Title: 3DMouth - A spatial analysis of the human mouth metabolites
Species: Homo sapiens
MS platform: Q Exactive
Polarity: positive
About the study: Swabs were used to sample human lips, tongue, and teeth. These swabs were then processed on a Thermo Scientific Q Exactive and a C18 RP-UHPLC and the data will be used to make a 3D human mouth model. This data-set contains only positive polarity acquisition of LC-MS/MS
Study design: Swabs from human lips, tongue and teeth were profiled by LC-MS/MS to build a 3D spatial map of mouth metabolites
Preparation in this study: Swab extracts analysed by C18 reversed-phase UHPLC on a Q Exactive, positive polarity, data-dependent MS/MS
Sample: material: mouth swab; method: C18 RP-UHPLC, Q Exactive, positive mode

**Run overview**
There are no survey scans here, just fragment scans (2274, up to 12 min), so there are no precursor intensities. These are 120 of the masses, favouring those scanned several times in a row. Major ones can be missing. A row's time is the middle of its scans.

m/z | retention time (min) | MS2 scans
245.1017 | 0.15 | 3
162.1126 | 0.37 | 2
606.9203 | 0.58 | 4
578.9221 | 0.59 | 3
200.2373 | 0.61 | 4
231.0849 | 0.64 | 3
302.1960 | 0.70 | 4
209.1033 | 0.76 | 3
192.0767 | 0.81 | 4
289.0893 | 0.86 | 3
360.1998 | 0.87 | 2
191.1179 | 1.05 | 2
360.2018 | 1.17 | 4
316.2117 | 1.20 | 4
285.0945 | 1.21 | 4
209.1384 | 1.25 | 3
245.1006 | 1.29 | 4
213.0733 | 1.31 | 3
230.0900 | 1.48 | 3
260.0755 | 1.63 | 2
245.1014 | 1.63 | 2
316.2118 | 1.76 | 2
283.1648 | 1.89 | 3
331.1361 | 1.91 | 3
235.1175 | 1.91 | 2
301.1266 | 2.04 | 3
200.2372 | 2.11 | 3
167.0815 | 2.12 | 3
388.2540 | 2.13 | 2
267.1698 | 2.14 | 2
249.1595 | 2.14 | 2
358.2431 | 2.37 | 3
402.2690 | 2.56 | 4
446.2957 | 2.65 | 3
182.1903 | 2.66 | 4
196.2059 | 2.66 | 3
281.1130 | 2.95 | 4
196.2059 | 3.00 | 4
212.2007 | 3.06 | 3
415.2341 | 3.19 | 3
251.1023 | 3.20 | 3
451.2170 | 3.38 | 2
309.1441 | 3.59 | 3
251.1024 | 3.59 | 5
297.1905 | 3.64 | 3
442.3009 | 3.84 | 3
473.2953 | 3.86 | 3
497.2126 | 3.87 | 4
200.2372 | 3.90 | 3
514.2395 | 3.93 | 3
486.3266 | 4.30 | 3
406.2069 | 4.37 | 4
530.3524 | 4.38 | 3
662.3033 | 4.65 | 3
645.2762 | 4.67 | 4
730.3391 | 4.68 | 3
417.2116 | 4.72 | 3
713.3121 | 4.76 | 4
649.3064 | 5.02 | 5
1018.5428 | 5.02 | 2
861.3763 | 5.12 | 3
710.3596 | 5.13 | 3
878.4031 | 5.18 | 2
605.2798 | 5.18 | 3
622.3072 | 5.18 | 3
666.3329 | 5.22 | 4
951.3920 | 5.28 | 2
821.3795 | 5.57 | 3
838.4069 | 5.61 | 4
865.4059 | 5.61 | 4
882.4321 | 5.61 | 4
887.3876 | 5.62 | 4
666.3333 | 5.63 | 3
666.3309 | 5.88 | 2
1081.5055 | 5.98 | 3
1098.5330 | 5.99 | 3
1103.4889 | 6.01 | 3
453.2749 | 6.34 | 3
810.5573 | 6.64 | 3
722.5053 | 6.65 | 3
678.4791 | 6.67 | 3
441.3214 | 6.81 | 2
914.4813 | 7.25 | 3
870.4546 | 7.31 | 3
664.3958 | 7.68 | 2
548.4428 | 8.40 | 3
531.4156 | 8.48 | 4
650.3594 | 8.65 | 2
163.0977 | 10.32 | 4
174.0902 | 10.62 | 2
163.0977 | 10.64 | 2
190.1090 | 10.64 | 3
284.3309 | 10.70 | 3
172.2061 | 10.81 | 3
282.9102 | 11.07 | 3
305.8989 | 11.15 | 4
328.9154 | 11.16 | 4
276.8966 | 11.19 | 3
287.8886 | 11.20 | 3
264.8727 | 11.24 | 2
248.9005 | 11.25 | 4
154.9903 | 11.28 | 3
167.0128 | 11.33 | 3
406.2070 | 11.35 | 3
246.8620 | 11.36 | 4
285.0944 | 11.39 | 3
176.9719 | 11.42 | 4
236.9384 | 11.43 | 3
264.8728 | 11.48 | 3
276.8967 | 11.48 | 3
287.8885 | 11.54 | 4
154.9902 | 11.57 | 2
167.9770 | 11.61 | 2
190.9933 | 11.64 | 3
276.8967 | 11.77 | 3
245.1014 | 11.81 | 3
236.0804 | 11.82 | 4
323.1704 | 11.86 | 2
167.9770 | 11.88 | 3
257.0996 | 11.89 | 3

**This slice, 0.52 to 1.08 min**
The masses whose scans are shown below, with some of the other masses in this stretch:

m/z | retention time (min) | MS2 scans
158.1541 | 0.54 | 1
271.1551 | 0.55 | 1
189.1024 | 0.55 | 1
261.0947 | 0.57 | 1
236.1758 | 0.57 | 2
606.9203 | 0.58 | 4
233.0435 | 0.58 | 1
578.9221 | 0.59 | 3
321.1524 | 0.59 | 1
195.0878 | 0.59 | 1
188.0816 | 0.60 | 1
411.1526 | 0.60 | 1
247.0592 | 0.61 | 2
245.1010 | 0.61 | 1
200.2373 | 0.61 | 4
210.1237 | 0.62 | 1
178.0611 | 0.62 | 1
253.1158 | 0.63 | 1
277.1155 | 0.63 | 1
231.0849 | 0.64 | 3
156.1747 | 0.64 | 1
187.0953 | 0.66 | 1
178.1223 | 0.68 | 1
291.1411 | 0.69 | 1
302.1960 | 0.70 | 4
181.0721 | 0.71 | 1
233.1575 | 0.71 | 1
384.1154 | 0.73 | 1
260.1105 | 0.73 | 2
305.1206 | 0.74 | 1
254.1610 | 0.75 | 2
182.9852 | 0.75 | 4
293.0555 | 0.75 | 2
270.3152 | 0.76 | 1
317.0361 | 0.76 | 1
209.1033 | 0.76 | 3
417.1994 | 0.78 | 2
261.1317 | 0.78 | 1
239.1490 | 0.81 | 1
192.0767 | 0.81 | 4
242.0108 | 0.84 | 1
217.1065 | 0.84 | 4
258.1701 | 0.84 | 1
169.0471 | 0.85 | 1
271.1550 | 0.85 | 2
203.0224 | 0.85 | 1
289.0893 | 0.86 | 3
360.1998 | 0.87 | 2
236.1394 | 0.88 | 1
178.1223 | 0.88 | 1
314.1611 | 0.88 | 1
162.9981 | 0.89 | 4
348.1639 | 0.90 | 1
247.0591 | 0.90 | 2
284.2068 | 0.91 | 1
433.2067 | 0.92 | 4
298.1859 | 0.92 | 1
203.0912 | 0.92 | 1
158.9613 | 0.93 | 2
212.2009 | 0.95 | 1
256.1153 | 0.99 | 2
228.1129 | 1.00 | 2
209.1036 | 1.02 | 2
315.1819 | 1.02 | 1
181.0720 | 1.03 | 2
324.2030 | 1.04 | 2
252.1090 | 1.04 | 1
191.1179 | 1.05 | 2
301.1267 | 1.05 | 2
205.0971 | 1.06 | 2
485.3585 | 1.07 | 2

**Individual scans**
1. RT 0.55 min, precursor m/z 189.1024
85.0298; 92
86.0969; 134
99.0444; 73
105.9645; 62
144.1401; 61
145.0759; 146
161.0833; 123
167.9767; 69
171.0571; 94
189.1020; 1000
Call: Low-mass fragments fit 145.0759 C9H9N2+. Ranked ion formulas (unconfirmed): C11H13N2O+, score 0.52. The first would be C11H12N2O as [M+H]+. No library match.

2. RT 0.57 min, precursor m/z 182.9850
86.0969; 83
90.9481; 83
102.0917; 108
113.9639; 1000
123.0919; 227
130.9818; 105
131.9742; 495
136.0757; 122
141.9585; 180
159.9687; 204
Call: Likely iron adduct ion: FeC5H7N2O2+. A better scan would help confirm this.

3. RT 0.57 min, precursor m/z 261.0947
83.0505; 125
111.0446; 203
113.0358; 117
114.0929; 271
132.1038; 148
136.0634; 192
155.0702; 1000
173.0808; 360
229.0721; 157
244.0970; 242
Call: No formula scored well. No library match.

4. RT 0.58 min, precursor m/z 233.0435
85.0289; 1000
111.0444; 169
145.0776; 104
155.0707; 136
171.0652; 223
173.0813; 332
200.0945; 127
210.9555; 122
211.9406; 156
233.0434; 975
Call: Best ion formula, uncertain: C8H10KN4O2+. Another ion of the same compound would help confirm this.

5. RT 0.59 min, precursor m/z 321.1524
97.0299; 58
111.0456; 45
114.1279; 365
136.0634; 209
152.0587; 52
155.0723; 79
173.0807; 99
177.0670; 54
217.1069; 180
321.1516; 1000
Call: Low-mass fragments fit 114.1279 C7H16N+. No formula scored well. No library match.

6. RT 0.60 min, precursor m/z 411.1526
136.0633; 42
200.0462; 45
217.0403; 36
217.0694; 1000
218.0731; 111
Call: Best ion formula, uncertain: C17H23N4O8+. A better scan would help confirm this.
Assigned peaks:
  200.0462: C10H6N3O2+
  217.0694: C7H11N3O5+•

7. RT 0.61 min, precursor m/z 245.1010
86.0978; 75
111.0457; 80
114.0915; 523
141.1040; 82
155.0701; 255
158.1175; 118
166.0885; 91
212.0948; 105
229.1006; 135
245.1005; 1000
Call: Best ion formula, uncertain: C10H14N4NaO2+. A better scan would help confirm this.
Assigned peaks:
  114.0915: C6H12NO+
  245.1005: C10H14N4NaO2+ (precursor)

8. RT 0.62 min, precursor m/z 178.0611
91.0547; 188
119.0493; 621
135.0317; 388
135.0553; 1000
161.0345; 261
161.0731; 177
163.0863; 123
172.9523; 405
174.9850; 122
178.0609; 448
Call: The ion is C8H8N3O2+.
Assigned peaks:
  91.0547: C7H7+
  135.0317: C7H5NO2+•
  135.0553: C7H7N2O+
  161.0345: C8H5N2O2+
  178.0609: C8H8N3O2+ (precursor)

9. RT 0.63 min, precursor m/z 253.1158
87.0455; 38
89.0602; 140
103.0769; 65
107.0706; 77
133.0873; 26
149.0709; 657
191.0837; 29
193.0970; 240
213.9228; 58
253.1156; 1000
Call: Low-mass fragments fit 107.0706 C4H11O3+, 89.0602 C4H9O2+. Often a marker: 89.0602 (polyethylene glycol unit); isomers are possible. No formula scored well. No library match.

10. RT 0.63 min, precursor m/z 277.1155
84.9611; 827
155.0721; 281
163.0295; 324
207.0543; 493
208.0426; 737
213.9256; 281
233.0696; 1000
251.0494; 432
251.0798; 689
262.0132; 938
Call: Likely calcium adduct ion: CaC11H25O3S+.

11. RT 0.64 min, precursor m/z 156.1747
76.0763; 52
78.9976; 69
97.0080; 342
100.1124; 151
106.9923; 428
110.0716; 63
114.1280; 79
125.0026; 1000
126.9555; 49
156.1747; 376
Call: The ion is C10H22N+. Much of the strong signal is not assigned to this ion.

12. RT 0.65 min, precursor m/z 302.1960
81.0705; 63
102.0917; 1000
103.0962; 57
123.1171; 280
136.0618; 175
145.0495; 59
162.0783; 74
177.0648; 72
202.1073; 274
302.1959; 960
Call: [M+H]+ of C15H27NO5; best candidate, uncertain: CC1(C)CC(OC(=O)CCC(=O)O)CC(C)(C)N1CCO.
Assigned peaks:
  81.0705: C6H9+
  102.0917: C5H12NO+
  123.1171: C9H15+
  136.0618: C4H10NO4+
  145.0495: C6H9O4+
  202.1073: C9H16NO4+
  302.1959: C15H28NO5+ (precursor)
Ranked candidates for C15H27NO5 [M+H]+:
  62% CC1(C)CC(OC(=O)CCC(=O)O)CC(C)(C)N1CCO
  5% CC1(C)CC(O)CC(C)(C)N1CCOC(=O)CCC(=O)O
  4% CCON1C(C)(C)CC(OC(=O)CCC(=O)O)CC1(C)C
  3% CC(O)N1C(C)(C)CC(OC(=O)CCC(=O)O)CC1(C)C
  26% other

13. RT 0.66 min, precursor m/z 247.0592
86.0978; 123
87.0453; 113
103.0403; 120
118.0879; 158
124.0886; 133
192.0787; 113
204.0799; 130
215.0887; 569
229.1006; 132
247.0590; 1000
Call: Best ion formula, uncertain: C9H12KN4O2+. Another ion of the same compound would help confirm this.

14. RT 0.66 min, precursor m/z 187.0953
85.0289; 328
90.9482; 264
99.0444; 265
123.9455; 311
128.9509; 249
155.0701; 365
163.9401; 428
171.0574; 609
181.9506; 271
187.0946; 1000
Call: Likely inorganic or metal-containing ion. A better scan would help confirm this.

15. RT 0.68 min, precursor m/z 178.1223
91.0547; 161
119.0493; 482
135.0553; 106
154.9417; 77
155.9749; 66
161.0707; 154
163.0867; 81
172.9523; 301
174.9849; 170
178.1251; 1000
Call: Neutral losses: C3H9N to 119.0493. Low-mass fragments fit 91.0547 C7H7+. Often a marker: 91.0547 (benzyl or tropylium); isomers are possible. No formula scored well. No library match.

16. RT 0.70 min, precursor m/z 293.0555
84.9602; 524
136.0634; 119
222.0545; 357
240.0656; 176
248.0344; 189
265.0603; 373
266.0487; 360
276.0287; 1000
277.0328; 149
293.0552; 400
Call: Likely iron adduct ion: FeC10H18N2O3Na+.

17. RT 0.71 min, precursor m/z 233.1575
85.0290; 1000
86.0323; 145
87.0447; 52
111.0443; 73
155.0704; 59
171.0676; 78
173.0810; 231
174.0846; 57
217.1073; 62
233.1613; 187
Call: The ion is C11H22NO4+. What was isolated is the M+1 isotope of that ion.

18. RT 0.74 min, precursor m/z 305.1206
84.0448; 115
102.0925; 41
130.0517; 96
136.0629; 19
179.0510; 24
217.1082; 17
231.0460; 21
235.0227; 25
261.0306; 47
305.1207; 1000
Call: Low-mass fragments fit 102.0925 C5H12NO+, 84.0448 C4H6NO+. Often a marker: 84.0448 (glutamate or glutamine fragment); isomers are possible. No formula scored well. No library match.

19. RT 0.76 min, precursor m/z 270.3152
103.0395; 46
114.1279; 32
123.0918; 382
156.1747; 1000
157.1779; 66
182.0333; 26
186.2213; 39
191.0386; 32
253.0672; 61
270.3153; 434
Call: Best ion formula, uncertain: C18H40N+.
Assigned peaks:
  156.1747: C10H22N+
  270.3153: C18H40N+ (precursor)
Ranked candidates for C18H40N [M]+:
  27% dihexyl(dipropyl)azanium, CCCCCC[N+](CCC)(CCC)CCCCCC
  73% other

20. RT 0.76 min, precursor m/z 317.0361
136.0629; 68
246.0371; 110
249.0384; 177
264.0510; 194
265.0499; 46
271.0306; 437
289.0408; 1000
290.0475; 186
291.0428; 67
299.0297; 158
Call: Neutral losses: CO to 289.0408, CH2O2 to 271.0306. Ranked ion formulas (unconfirmed): C12H14ClN2O4S+, score 0.12. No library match.

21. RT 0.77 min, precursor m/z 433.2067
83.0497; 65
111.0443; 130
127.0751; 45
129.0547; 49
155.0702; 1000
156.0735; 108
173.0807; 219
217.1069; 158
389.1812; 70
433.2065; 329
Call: [M+H]+ of C20H32O10; best candidate, uncertain: 1,4,7,14,17,20-hexaoxacyclohexacosane-8,13,21,26-tetrone, O=C1CCCCC(=O)OCCOCCOC(=O)CCCCC(=O)OCCOCCO1. Likely class: Carboxylic acids and derivatives.
Assigned peaks:
  83.0497: C5H7O+
  111.0443: C6H7O2+
  127.0751: C7H11O2+
  129.0547: C6H9O3+
  173.0807: C8H13O4+
  217.1069: C10H17O5+
  389.1812: C18H29O9+
  433.2065: C20H33O10+ (precursor)
Ranked candidates for C20H32O10 [M+H]+:
  67% 1,4,7,14,17,20-hexaoxacyclohexacosane-8,13,21,26-tetrone, O=C1CCCCC(=O)OCCOCCOC(=O)CCCCC(=O)OCCOCCO1
  33% other

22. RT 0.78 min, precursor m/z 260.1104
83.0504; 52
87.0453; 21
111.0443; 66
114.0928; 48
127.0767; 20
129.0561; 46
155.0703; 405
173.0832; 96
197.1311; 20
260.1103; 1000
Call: Low-mass fragments fit 87.0453 C4H7O2+, 83.0504 C5H7O+. No formula scored well. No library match.

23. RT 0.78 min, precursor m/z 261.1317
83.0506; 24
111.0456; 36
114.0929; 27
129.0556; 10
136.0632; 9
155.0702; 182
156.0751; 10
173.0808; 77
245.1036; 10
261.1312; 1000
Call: Tentatively pentaethylene glycol, OCCOCCOCCOCCOCCO or a related isomer (C10H22O6, [M+Na]+). Another ion of the same compound would help confirm this.
Assigned peaks:
  129.0556: C6H9O3+
  173.0808: C8H13O4+
  261.1312: C10H22NaO6+ (precursor)

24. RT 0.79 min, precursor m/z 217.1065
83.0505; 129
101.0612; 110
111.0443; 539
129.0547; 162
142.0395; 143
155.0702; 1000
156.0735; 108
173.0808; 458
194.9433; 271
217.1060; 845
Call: Likely Lactone G (AA-DEG), O=C1CCCCC(=O)OCCOCCO1 (C10H16O5, [M+H]+). A better scan would help confirm this.
Assigned peaks:
  111.0443: C6H7O2+
  129.0547: C6H9O3+
  173.0808: C8H13O4+
  217.1060: C10H17O5+ (precursor)
Ranked candidates for C10H16O5 [M+H]+:
  70% Lactone G (AA-DEG), O=C1CCCCC(=O)OCCOCCO1
  30% other

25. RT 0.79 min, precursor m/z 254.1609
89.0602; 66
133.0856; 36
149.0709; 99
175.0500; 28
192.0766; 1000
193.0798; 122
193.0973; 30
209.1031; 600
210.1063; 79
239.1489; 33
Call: Best ion formula, uncertain: C10H24NO6+. This spectrum alone may not be enough to confirm it. Much of the strong signal is not assigned to this ion.

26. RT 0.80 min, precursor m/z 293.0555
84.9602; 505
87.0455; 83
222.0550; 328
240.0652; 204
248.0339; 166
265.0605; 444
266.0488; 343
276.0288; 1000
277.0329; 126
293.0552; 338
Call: Likely iron adduct ion: FeC10H18N2O3Na+.

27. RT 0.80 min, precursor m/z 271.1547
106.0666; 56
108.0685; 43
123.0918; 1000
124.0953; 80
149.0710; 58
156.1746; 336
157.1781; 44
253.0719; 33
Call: Best ion formula, uncertain: C15H19N4O+.
Assigned peaks:
  123.0918: C7H11N2+
  149.0710: C8H9N2O+
Ranked candidates for C15H18N4O [M+H]+:
  45% 1,3-bis(5-amino-2-methylphenyl)urea, Cc1ccc(N)cc1NC(=O)Nc1cc(N)ccc1C
  5% 1,3-bis(3-amino-4-methylphenyl)urea, Cc1ccc(NC(=O)Nc2ccc(C)c(N)c2)cc1N
  3% 1,3-bis(3-amino-2-methylphenyl)urea, Cc1c(N)cccc1NC(=O)Nc1cccc(N)c1C
  47% other

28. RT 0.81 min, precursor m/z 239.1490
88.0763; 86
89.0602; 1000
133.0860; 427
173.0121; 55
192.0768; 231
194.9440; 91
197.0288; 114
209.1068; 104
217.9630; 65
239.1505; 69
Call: Tentatively pentaethylene glycol, OCCOCCOCCOCCOCCO or a related isomer (C10H22O6, [M+H]+). Likely class: Organooxygen compounds.
Assigned peaks:
  89.0602: C4H9O2+
  239.1505: C10H23O6+ (precursor)
Ranked candidates for C10H22O6 [M+H]+:
  43% pentaethylene glycol, OCCOCCOCCOCCOCCO
  57% other

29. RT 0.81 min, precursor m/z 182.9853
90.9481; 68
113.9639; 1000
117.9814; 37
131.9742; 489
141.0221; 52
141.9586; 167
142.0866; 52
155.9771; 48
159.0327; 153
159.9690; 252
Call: Likely inorganic or metal-containing ion.

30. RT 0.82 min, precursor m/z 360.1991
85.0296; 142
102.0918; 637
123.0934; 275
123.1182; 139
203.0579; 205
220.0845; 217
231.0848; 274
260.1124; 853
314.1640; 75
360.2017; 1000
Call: Low-mass fragments fit 123.1182 C9H15+, 85.0296 C4H5O2+. No formula scored well. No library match.

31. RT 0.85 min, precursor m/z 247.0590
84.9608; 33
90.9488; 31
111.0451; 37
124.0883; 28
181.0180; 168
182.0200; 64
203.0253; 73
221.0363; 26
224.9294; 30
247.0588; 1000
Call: The ion is C9H12KN4O2+. Another ion of the same compound would help confirm this.

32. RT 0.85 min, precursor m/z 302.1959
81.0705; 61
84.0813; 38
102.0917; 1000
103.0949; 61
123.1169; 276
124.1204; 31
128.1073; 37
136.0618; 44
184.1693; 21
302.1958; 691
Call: [M+H]+ of C15H27NO5; best candidate, uncertain: CC1(C)CC(OC(=O)CCC(=O)O)CC(C)(C)N1CCO.
Assigned peaks:
  81.0705: C6H9+
  102.0917: C5H12NO+
  123.1169: C9H15+
  136.0618: C4H10NO4+
  302.1958: C15H28NO5+ (precursor)
Ranked candidates for C15H27NO5 [M+H]+:
  66% CC1(C)CC(OC(=O)CCC(=O)O)CC(C)(C)N1CCO
  5% CC1(C)CC(O)CC(C)(C)N1CCOC(=O)CCC(=O)O
  4% CCON1C(C)(C)CC(OC(=O)CCC(=O)O)CC1(C)C
  3% CC(O)N1C(C)(C)CC(OC(=O)CCC(=O)O)CC1(C)C
  22% other

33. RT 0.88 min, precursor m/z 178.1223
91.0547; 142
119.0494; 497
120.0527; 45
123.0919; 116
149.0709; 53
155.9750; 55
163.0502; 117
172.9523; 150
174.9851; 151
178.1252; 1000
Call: Neutral losses: C3H9N to 119.0494. Low-mass fragments fit 123.0919 C7H11N2+, 91.0547 C7H7+. Often a marker: 91.0547 (benzyl or tropylium); isomers are possible. No formula scored well. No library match.

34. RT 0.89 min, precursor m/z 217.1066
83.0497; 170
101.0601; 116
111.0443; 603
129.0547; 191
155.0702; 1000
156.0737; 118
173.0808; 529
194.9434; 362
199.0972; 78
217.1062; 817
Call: [M+H]+ of C10H16O5; best candidate, uncertain: Lactone G (AA-DEG), O=C1CCCCC(=O)OCCOCCO1.
Assigned peaks:
  83.0497: C5H7O+
  101.0601: C5H9O2+
  111.0443: C6H7O2+
  129.0547: C6H9O3+
  173.0808: C8H13O4+
  199.0972: C10H15O4+
  217.1062: C10H17O5+ (precursor)
Ranked candidates for C10H16O5 [M+H]+:
  62% Lactone G (AA-DEG), O=C1CCCCC(=O)OCCOCCO1
  38% other

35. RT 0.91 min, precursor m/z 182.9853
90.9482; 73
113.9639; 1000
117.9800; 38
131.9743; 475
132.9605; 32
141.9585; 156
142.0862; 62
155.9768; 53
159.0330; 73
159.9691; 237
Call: Likely inorganic or metal-containing ion.

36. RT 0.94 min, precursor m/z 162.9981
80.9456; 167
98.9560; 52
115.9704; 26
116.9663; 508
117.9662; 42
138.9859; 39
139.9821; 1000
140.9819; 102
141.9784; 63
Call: Likely inorganic or metal-containing ion.

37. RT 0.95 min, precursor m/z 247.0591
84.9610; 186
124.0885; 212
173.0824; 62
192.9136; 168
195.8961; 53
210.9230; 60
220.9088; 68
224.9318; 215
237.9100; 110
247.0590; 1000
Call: The ion is C9H12KN4O2+. Another ion of the same compound would help confirm this.

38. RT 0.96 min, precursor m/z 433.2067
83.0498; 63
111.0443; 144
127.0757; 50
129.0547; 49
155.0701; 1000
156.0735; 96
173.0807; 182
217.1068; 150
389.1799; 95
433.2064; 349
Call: [M+H]+ of C20H32O10; best candidate, uncertain: 1,4,7,14,17,20-hexaoxacyclohexacosane-8,13,21,26-tetrone, O=C1CCCCC(=O)OCCOCCOC(=O)CCCCC(=O)OCCOCCO1. Likely class: Carboxylic acids and derivatives.
Assigned peaks:
  83.0498: C5H7O+
  111.0443: C6H7O2+
  127.0757: C7H11O2+
  129.0547: C6H9O3+
  173.0807: C8H13O4+
  217.1068: C10H17O5+
  389.1799: C18H29O9+
  433.2064: C20H33O10+ (precursor)
Ranked candidates for C20H32O10 [M+H]+:
  67% 1,4,7,14,17,20-hexaoxacyclohexacosane-8,13,21,26-tetrone, O=C1CCCCC(=O)OCCOCCOC(=O)CCCCC(=O)OCCOCCO1
  33% other

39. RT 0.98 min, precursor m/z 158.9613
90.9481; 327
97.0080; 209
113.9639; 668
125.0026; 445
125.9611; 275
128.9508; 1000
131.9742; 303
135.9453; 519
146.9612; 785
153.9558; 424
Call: Likely salt cluster ion.

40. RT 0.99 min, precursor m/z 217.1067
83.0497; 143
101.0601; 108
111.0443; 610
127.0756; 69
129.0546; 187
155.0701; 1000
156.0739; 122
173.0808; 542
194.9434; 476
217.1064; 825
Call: [M+H]+ of C10H16O5; best candidate, uncertain: Lactone G (AA-DEG), O=C1CCCCC(=O)OCCOCCO1. A better scan would help confirm this.
Assigned peaks:
  83.0497: C5H7O+
  101.0601: C5H9O2+
  111.0443: C6H7O2+
  127.0756: C7H11O2+
  129.0546: C6H9O3+
  173.0808: C8H13O4+
  217.1064: C10H17O5+ (precursor)
Ranked candidates for C10H16O5 [M+H]+:
  58% Lactone G (AA-DEG), O=C1CCCCC(=O)OCCOCCO1
  42% other

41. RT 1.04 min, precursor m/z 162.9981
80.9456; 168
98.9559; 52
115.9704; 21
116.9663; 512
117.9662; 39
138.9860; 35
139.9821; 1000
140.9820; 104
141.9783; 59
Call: Likely inorganic or metal-containing ion.

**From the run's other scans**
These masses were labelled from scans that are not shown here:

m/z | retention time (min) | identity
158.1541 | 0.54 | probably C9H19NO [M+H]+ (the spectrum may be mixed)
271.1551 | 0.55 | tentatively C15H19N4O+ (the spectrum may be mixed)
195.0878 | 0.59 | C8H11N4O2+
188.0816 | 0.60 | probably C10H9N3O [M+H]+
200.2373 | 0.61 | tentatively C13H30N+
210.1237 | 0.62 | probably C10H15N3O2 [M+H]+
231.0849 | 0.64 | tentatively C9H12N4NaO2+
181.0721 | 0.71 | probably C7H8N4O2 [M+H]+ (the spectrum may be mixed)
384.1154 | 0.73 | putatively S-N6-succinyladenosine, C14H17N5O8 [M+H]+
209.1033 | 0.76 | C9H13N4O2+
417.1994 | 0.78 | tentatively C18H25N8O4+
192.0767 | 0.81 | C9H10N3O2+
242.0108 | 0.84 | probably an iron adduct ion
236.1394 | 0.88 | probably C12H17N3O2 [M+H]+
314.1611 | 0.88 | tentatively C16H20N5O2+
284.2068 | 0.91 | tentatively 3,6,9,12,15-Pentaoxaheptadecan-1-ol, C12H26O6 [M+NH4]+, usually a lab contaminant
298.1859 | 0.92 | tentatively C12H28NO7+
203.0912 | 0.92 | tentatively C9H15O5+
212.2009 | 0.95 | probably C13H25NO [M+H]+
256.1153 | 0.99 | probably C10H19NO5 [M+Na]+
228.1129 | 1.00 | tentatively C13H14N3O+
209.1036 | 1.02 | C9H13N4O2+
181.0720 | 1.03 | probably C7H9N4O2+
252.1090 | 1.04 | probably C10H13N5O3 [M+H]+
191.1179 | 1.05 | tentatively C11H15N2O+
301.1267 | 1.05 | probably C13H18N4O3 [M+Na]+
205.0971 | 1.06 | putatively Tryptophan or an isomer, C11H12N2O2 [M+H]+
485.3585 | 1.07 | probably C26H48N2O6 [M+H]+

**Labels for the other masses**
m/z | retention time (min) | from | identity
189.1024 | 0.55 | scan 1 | no label
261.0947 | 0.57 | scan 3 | no label
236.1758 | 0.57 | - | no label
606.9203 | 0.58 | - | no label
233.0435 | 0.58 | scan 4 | tentatively C8H10KN4O2+
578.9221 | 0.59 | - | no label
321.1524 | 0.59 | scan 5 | no label
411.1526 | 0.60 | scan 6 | tentatively C17H23N4O8+
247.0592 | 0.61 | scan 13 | tentatively C9H12KN4O2+
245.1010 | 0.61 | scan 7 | tentatively C10H14N4NaO2+
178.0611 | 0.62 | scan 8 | C8H8N3O2+
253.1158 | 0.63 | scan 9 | no label
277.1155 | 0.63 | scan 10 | probably a calcium adduct ion
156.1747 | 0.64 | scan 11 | probably C10H22N+ (the spectrum may be mixed)
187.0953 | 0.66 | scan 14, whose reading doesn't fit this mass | no label
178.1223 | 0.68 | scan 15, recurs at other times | no label (perhaps background, or a peak's tail)
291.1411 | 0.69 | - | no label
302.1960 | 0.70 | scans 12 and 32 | tentatively CC1(C)CC(OC(=O)CCC(=O)O)CC(C)(C)N1CCO, C15H27NO5 [M+H]+, usually a lab contaminant
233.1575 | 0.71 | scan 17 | perhaps an isotope peak of C11H22NO4+
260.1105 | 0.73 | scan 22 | no label
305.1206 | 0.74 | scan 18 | no label
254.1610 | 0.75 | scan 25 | tentatively C10H24NO6+ (the spectrum may be mixed)
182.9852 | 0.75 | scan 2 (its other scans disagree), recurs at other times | probably an iron adduct ion (perhaps background, or a peak's tail)
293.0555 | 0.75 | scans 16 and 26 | probably an iron adduct ion
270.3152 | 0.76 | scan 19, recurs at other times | tentatively C18H40N+ (perhaps background, or a peak's tail)
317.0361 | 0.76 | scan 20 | no label
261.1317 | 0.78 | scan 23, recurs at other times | tentatively pentaethylene glycol or an isomer, C10H22O6 [M+Na]+, usually a lab contaminant (perhaps background, or a peak's tail)
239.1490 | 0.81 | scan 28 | tentatively pentaethylene glycol or an isomer, C10H22O6 [M+H]+, usually a lab contaminant
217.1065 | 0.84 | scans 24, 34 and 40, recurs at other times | likely Lactone G (AA-DEG), C10H16O5 [M+H]+, usually a lab contaminant (perhaps background, or a peak's tail)
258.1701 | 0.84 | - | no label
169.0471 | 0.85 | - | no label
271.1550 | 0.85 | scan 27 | tentatively C15H19N4O+
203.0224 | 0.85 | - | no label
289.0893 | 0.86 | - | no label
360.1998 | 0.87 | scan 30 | no label
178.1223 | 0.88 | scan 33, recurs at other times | no label (perhaps background, or a peak's tail)
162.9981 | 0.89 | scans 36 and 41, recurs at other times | probably an inorganic or metal-containing ion (perhaps background, or a peak's tail)
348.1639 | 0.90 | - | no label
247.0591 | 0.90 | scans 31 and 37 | probably C9H12KN4O2+
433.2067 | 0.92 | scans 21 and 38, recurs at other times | tentatively 1,4,7,14,17,20-hexaoxacyclohexacosane-8,13,21,26-tetrone, C20H32O10 [M+H]+, usually a lab contaminant (perhaps background, or a peak's tail)
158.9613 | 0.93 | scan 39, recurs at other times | probably a salt cluster ion (perhaps background, or a peak's tail)
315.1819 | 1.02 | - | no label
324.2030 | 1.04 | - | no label